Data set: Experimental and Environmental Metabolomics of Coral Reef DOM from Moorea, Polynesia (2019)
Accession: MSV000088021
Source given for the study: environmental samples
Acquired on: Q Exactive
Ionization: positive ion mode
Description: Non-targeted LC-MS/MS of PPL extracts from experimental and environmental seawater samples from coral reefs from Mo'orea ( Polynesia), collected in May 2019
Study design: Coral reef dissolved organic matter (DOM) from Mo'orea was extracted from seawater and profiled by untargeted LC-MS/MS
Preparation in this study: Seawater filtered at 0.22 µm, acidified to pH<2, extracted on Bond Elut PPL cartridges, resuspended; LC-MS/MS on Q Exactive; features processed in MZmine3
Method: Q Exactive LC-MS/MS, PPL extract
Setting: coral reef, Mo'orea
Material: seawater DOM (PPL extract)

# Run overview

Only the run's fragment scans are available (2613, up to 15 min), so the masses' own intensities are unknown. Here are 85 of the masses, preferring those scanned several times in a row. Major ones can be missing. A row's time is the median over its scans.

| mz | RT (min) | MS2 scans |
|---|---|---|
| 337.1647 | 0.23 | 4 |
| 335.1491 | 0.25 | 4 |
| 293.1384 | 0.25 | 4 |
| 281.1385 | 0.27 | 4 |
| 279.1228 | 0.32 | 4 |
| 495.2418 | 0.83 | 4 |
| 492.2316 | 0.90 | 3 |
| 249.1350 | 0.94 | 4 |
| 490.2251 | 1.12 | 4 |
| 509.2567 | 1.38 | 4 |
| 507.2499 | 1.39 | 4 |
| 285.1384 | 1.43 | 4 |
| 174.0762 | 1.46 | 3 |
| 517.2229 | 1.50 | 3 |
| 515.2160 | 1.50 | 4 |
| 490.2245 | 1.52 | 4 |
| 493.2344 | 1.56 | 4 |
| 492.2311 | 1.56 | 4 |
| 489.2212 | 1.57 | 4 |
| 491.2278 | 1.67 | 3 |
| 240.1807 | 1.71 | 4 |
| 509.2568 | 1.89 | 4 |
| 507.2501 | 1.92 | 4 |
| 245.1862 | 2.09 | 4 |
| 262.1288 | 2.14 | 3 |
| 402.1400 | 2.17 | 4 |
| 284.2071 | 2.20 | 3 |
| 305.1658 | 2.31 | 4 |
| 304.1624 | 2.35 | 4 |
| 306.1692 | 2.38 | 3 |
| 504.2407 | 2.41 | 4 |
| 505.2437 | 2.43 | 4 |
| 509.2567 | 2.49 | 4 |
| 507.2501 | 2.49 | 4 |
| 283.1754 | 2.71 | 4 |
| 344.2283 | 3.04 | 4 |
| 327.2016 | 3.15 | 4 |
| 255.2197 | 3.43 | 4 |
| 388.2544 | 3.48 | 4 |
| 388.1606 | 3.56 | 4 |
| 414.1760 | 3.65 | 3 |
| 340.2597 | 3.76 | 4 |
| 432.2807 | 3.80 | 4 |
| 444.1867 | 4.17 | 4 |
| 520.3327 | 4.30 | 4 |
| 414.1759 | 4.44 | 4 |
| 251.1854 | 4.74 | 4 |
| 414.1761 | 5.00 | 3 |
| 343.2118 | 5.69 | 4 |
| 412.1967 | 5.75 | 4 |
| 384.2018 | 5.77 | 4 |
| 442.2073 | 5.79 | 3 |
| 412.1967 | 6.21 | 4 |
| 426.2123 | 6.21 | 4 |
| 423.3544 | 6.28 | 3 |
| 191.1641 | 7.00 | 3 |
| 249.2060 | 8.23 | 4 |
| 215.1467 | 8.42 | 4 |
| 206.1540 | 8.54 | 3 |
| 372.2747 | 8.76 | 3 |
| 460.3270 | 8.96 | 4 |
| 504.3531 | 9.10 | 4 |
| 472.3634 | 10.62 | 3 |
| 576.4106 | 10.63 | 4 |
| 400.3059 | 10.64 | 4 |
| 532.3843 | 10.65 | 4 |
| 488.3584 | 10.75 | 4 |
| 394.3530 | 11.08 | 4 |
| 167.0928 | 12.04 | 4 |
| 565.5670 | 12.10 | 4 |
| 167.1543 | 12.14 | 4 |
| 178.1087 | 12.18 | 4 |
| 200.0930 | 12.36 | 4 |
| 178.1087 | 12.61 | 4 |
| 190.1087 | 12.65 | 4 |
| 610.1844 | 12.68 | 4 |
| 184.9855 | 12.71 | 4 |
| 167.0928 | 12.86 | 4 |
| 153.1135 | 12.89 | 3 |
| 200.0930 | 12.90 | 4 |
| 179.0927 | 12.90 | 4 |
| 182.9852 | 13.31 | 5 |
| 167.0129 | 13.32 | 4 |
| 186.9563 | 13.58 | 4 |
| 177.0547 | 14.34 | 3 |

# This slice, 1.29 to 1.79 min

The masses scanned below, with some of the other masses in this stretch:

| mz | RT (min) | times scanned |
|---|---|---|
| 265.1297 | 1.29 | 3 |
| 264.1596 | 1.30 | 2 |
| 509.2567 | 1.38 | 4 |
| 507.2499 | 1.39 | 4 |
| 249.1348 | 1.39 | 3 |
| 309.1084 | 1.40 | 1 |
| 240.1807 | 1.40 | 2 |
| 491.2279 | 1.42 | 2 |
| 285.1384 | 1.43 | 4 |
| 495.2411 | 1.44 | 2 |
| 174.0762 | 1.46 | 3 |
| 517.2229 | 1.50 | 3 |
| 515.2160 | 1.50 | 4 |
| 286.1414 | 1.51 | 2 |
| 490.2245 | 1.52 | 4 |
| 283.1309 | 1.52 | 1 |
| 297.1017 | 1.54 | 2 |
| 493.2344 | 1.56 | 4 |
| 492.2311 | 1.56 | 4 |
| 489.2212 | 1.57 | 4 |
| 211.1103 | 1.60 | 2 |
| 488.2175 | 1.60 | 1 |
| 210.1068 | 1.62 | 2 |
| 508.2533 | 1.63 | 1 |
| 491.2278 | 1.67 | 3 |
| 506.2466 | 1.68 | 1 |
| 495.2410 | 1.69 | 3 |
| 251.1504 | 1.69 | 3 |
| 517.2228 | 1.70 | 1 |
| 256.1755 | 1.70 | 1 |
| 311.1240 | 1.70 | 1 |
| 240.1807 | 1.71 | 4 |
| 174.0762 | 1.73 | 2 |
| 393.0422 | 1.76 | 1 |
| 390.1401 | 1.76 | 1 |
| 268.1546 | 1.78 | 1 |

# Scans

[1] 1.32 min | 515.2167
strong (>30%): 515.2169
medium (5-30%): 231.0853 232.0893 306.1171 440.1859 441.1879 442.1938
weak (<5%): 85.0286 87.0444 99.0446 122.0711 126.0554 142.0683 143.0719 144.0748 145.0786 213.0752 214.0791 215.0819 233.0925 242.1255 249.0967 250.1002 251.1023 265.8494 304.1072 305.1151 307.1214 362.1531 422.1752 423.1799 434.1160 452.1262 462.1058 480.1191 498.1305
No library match. Formula: undetermined. Losses from the precursor: C2H5NO2 to 440.1859. Small ions: 126.0554 C6H8NO2+, 122.0711 C6H8N3+, 99.0446 C5H7O2+, 87.0444 C4H7O2+, 85.0286 C4H5O2+.

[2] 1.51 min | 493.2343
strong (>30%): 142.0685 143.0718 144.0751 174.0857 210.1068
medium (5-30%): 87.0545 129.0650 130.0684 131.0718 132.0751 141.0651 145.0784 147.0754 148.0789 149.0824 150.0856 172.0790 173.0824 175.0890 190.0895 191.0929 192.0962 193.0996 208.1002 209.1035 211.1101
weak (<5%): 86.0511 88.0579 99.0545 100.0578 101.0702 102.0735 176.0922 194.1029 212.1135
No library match. Formula: undetermined. Small ions: 173.0824 C9H9N4+, 149.0824 C7H9N4+.

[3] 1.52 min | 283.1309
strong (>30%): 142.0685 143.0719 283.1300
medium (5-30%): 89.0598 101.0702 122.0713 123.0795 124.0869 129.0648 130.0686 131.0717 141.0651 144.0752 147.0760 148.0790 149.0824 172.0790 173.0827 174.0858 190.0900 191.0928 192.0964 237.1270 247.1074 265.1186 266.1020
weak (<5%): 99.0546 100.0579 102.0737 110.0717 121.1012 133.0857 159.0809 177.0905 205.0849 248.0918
Tentative composition C16H20NaO3+. This ion alone may not settle the call. Some main peaks are unassigned, so the spectrum may be mixed.

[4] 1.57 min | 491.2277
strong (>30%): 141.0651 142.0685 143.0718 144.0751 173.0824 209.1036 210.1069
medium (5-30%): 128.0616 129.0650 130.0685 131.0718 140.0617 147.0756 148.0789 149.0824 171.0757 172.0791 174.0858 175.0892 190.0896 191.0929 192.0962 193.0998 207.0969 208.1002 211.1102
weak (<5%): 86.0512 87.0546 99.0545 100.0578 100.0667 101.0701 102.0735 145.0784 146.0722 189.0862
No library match. Formula: undetermined. Small ions: 173.0824 C9H9N4+, 149.0824 C7H9N4+.

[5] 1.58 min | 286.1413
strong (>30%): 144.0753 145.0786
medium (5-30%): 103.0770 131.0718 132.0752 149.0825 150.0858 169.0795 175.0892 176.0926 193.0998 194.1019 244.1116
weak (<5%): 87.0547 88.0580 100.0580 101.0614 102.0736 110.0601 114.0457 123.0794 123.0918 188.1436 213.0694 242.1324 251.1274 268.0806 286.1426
Ion formula C15H21NNaO3+; adduct and structure open. This ion alone may not settle the call.

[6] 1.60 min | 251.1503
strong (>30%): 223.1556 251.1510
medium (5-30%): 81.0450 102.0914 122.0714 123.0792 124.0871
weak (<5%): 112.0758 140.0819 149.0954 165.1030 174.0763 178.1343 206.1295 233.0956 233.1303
C12H19N4O2+; most likely C12H18N4O2 as [M+H]+. No structure assigned. Class: Diazines.
Possible structures for C12H18N4O2 [M+H]+ (probability): CC(=CCCO)N(C=O)Cc1cnc(C)nc1N 22%; CCC(=O)C(C)N(C=O)Cc1cnc(C)nc1N (in silico) 6%; none of these 72%
Peak formulas, by exact mass: 81.0450 C4H5N2+; 102.0914 C5H12NO+; 122.0714 C6H8N3+; 123.0792 C6H9N3+•; 124.0871 C6H10N3+; 206.1295 C11H16N3O+ (CH3NO lost); 223.1556 C11H19N4O+ (CO lost); 251.1510 C12H19N4O2+ precursor

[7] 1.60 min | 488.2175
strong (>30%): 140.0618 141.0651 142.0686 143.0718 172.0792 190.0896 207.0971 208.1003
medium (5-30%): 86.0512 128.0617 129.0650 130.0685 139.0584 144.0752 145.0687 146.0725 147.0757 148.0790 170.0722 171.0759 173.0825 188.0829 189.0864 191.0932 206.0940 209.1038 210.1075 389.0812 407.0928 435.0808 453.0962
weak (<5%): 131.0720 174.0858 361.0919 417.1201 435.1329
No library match. Ranked ion formulas (unconfirmed): C20H34N5O7S+, score 0.12. Small ions: 173.0825 C9H9N4+.

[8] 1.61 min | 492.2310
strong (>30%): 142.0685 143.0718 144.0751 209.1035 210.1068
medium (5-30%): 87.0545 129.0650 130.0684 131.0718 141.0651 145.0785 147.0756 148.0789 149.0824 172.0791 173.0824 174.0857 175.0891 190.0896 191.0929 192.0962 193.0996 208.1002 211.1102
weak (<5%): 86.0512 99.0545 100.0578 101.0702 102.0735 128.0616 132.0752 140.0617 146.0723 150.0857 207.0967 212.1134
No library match. Formula: undetermined. Small ions: 173.0824 C9H9N4+, 149.0824 C7H9N4+.

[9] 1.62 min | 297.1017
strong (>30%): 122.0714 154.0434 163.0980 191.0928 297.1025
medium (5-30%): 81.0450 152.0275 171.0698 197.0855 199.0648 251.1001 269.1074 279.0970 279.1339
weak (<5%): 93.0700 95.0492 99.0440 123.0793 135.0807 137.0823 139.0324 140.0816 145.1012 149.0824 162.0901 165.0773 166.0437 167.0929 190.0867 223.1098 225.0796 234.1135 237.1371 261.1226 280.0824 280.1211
Tentative composition C12H17N4O3S+.
Peak formulas, by exact mass: 81.0450 C4H5N2+; 99.0440 C5H7O2+; 122.0714 C6H8N3+; 135.0807 C9H11O+; 137.0823 C6H9N4+; 152.0275 C6H6N3S+; 154.0434 C6H8N3S+; 163.0980 C8H11N4+; 165.0773 C7H9N4O+; 171.0698 C6H11N4S+; 191.0928 C9H11N4O+; 197.0855 C8H13N4S+; 199.0648 C7H11N4OS+ (C5H6O2 lost); 269.1074 C11H17N4O2S+ (CO lost); 297.1025 C12H17N4O3S+ precursor

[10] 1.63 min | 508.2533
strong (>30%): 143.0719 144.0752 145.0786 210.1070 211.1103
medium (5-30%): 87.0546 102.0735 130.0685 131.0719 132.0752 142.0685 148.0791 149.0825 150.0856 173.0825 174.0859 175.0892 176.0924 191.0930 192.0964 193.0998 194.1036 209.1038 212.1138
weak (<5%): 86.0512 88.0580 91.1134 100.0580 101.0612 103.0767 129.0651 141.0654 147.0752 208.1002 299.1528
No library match. Formula: undetermined. Small ions: 173.0825 C9H9N4+, 149.0825 C7H9N4+.

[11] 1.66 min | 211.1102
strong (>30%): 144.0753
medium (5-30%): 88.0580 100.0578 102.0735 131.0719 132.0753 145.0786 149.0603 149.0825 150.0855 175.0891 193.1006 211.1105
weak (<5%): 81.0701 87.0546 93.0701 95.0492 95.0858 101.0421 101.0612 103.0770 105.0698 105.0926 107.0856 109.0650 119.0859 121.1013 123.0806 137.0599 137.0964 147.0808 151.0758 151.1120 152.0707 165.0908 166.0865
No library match. Formula: undetermined. Losses from the precursor: 2 H2O to 175.0891.

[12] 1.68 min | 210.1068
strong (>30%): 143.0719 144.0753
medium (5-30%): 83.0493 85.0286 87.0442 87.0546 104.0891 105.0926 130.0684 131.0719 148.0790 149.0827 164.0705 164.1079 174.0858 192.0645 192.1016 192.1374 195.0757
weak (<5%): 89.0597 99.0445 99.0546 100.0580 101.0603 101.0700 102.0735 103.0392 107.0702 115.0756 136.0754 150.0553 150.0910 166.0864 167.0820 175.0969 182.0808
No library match. Formula: undetermined. Losses from the precursor: 2 H2O to 174.0858.

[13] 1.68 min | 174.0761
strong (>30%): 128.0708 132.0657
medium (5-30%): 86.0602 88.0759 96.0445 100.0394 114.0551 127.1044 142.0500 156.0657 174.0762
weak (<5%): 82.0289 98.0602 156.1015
C7H12NO4+; most likely C7H11NO4 as [M+H]+. No structure assigned. Class: Carboxylic acids and derivatives.
Peak formulas, by exact mass: 86.0602 C4H8NO+ (C3H4O3 lost); 88.0759 C4H10NO+ (C3H2O3 lost); 96.0445 C5H6NO+ (C2H6O3 lost); 98.0602 C5H8NO+ (C2H4O3 lost); 100.0394 C4H6NO2+ (C3H6O2 lost); 114.0551 C5H8NO2+ (C2H4O2 lost); 128.0708 C6H10NO2+ (CH2O2 lost); 132.0657 C5H10NO3+ (C2H2O lost); 142.0500 C6H8NO3+ (CH4O lost); 156.0657 C7H10NO3+ (H2O lost); 174.0762 C7H12NO4+ precursor

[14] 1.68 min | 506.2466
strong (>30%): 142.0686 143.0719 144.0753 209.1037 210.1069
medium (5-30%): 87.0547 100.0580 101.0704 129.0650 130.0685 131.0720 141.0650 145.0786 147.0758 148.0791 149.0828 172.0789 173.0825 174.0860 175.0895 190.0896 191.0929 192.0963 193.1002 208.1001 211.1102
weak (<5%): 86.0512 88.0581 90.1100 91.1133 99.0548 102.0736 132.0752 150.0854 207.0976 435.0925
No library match. Formula: undetermined. Small ions: 173.0825 C9H9N4+, 149.0828 C7H9N4+.

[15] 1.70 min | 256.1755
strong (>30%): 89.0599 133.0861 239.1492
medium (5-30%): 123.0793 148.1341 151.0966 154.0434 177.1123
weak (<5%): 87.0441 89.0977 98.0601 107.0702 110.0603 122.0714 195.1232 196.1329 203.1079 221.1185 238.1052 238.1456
Likely pentaethylene glycol, OCCOCCOCCOCCOCCO (C10H22O6, [M+NH4]+).
Possible structures for C10H22O6 [M+NH4]+ (probability): pentaethylene glycol, OCCOCCOCCOCCOCCO 90%; none of these 10%
Peak formulas, by exact mass: 89.0599 C4H9O2+; 133.0861 C6H13O3+; 151.0966 C6H15O4+; 177.1123 C8H17O4+; 195.1232 C8H19O5+ (C2H7NO lost); 239.1492 C10H23O6+ (NH3 lost)

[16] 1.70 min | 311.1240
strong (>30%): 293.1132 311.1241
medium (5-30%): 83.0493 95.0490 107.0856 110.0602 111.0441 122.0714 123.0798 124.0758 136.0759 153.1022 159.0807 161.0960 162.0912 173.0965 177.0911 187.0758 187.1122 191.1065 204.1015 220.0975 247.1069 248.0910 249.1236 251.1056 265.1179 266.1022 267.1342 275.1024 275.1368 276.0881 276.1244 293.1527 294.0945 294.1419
C14H19N2O6+; most likely C14H18N2O6 as [M+H]+. No structure assigned.
Peak formulas, by exact mass: 83.0493 C5H7O+; 95.0490 C6H7O+; 107.0856 C8H11+; 110.0602 C6H8NO+; 111.0441 C6H7O2+; 123.0798 C8H11O+; 124.0758 C7H10NO+; 136.0759 C8H10NO+; 153.1022 C8H13N2O+; 159.0807 C11H11O+; 161.0960 C11H13O+; 162.0912 C10H12NO+; 173.0965 C12H13O+; 177.0911 C11H13O2+; 187.0758 C12H11O2+; 187.1122 C13H15O+; 191.1065 C12H15O2+; 204.1015 C12H14NO2+; 220.0975 C12H14NO3+ (C2H5NO3 lost); 248.0910 C13H14NO4+ (CH5NO2 lost); 249.1236 C13H17N2O3+ (CH2O3 lost); 265.1179 C13H17N2O4+ (CH2O2 lost); 266.1022 C13H16NO5+ (CH3NO lost); 267.1342 C13H19N2O4+ (CO2 lost); 275.1024 C14H15N2O4+ (2 H2O lost); 293.1132 C14H17N2O5+ (H2O lost); 311.1241 C14H19N2O6+ precursor

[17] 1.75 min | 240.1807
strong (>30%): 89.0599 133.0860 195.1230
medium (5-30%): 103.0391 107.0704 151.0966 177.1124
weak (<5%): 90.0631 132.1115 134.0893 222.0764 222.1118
C10H26NO5+; most likely C10H22O5 as [M+NH4]+. No structure assigned. Class: Organooxygen compounds.
Possible structures for C10H22O5 [M+NH4]+ (probability): 3,6,9,12-Tetraoxatetradecan-1-ol, CCOCCOCCOCCOCCO 43%; none of these 57%
Peak formulas, by exact mass: 89.0599 C4H9O2+; 103.0391 C4H7O3+; 107.0704 C4H11O3+; 151.0966 C6H15O4+ (C4H11NO lost); 177.1124 C8H17O4+; 195.1230 C8H19O5+ (C2H7N lost)

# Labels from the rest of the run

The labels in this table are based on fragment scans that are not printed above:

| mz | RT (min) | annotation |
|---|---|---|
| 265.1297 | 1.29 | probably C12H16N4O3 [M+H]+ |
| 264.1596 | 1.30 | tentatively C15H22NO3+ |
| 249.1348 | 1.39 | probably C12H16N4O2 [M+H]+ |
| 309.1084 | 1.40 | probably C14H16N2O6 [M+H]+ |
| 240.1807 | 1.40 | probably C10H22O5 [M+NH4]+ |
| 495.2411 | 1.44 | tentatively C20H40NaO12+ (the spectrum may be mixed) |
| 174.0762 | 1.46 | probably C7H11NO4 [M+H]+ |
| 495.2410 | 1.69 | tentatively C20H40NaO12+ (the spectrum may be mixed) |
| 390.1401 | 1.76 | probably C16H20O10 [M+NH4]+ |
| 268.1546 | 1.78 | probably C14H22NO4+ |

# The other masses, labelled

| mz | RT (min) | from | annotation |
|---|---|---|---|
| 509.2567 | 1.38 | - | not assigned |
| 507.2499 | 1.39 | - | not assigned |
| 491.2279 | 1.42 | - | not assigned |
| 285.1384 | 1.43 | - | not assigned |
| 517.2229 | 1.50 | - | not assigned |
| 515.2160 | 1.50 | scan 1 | not assigned |
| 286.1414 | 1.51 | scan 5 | probably C15H21NNaO3+ |
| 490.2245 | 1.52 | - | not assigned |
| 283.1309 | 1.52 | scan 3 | tentatively C16H20NaO3+ (the spectrum may be mixed) |
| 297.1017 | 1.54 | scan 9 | tentatively C12H17N4O3S+ |
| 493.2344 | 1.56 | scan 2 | not assigned |
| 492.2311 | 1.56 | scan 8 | not assigned |
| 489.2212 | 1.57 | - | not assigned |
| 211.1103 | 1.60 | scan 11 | not assigned |
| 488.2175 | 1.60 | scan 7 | not assigned |
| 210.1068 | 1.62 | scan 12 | not assigned |
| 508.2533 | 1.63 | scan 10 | not assigned |
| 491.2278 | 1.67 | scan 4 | not assigned |
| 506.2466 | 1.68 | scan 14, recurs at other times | not assigned (perhaps background, or a peak's tail) |
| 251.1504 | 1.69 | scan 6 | probably C12H18N4O2 [M+H]+ |
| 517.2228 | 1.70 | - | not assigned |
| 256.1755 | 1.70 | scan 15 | likely pentaethylene glycol, C10H22O6 [M+NH4]+, usually a lab contaminant |
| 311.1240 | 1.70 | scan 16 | probably C14H18N2O6 [M+H]+ |
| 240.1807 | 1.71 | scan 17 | probably C10H22O5 [M+NH4]+ |
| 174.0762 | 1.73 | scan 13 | probably C7H11NO4 [M+H]+ |
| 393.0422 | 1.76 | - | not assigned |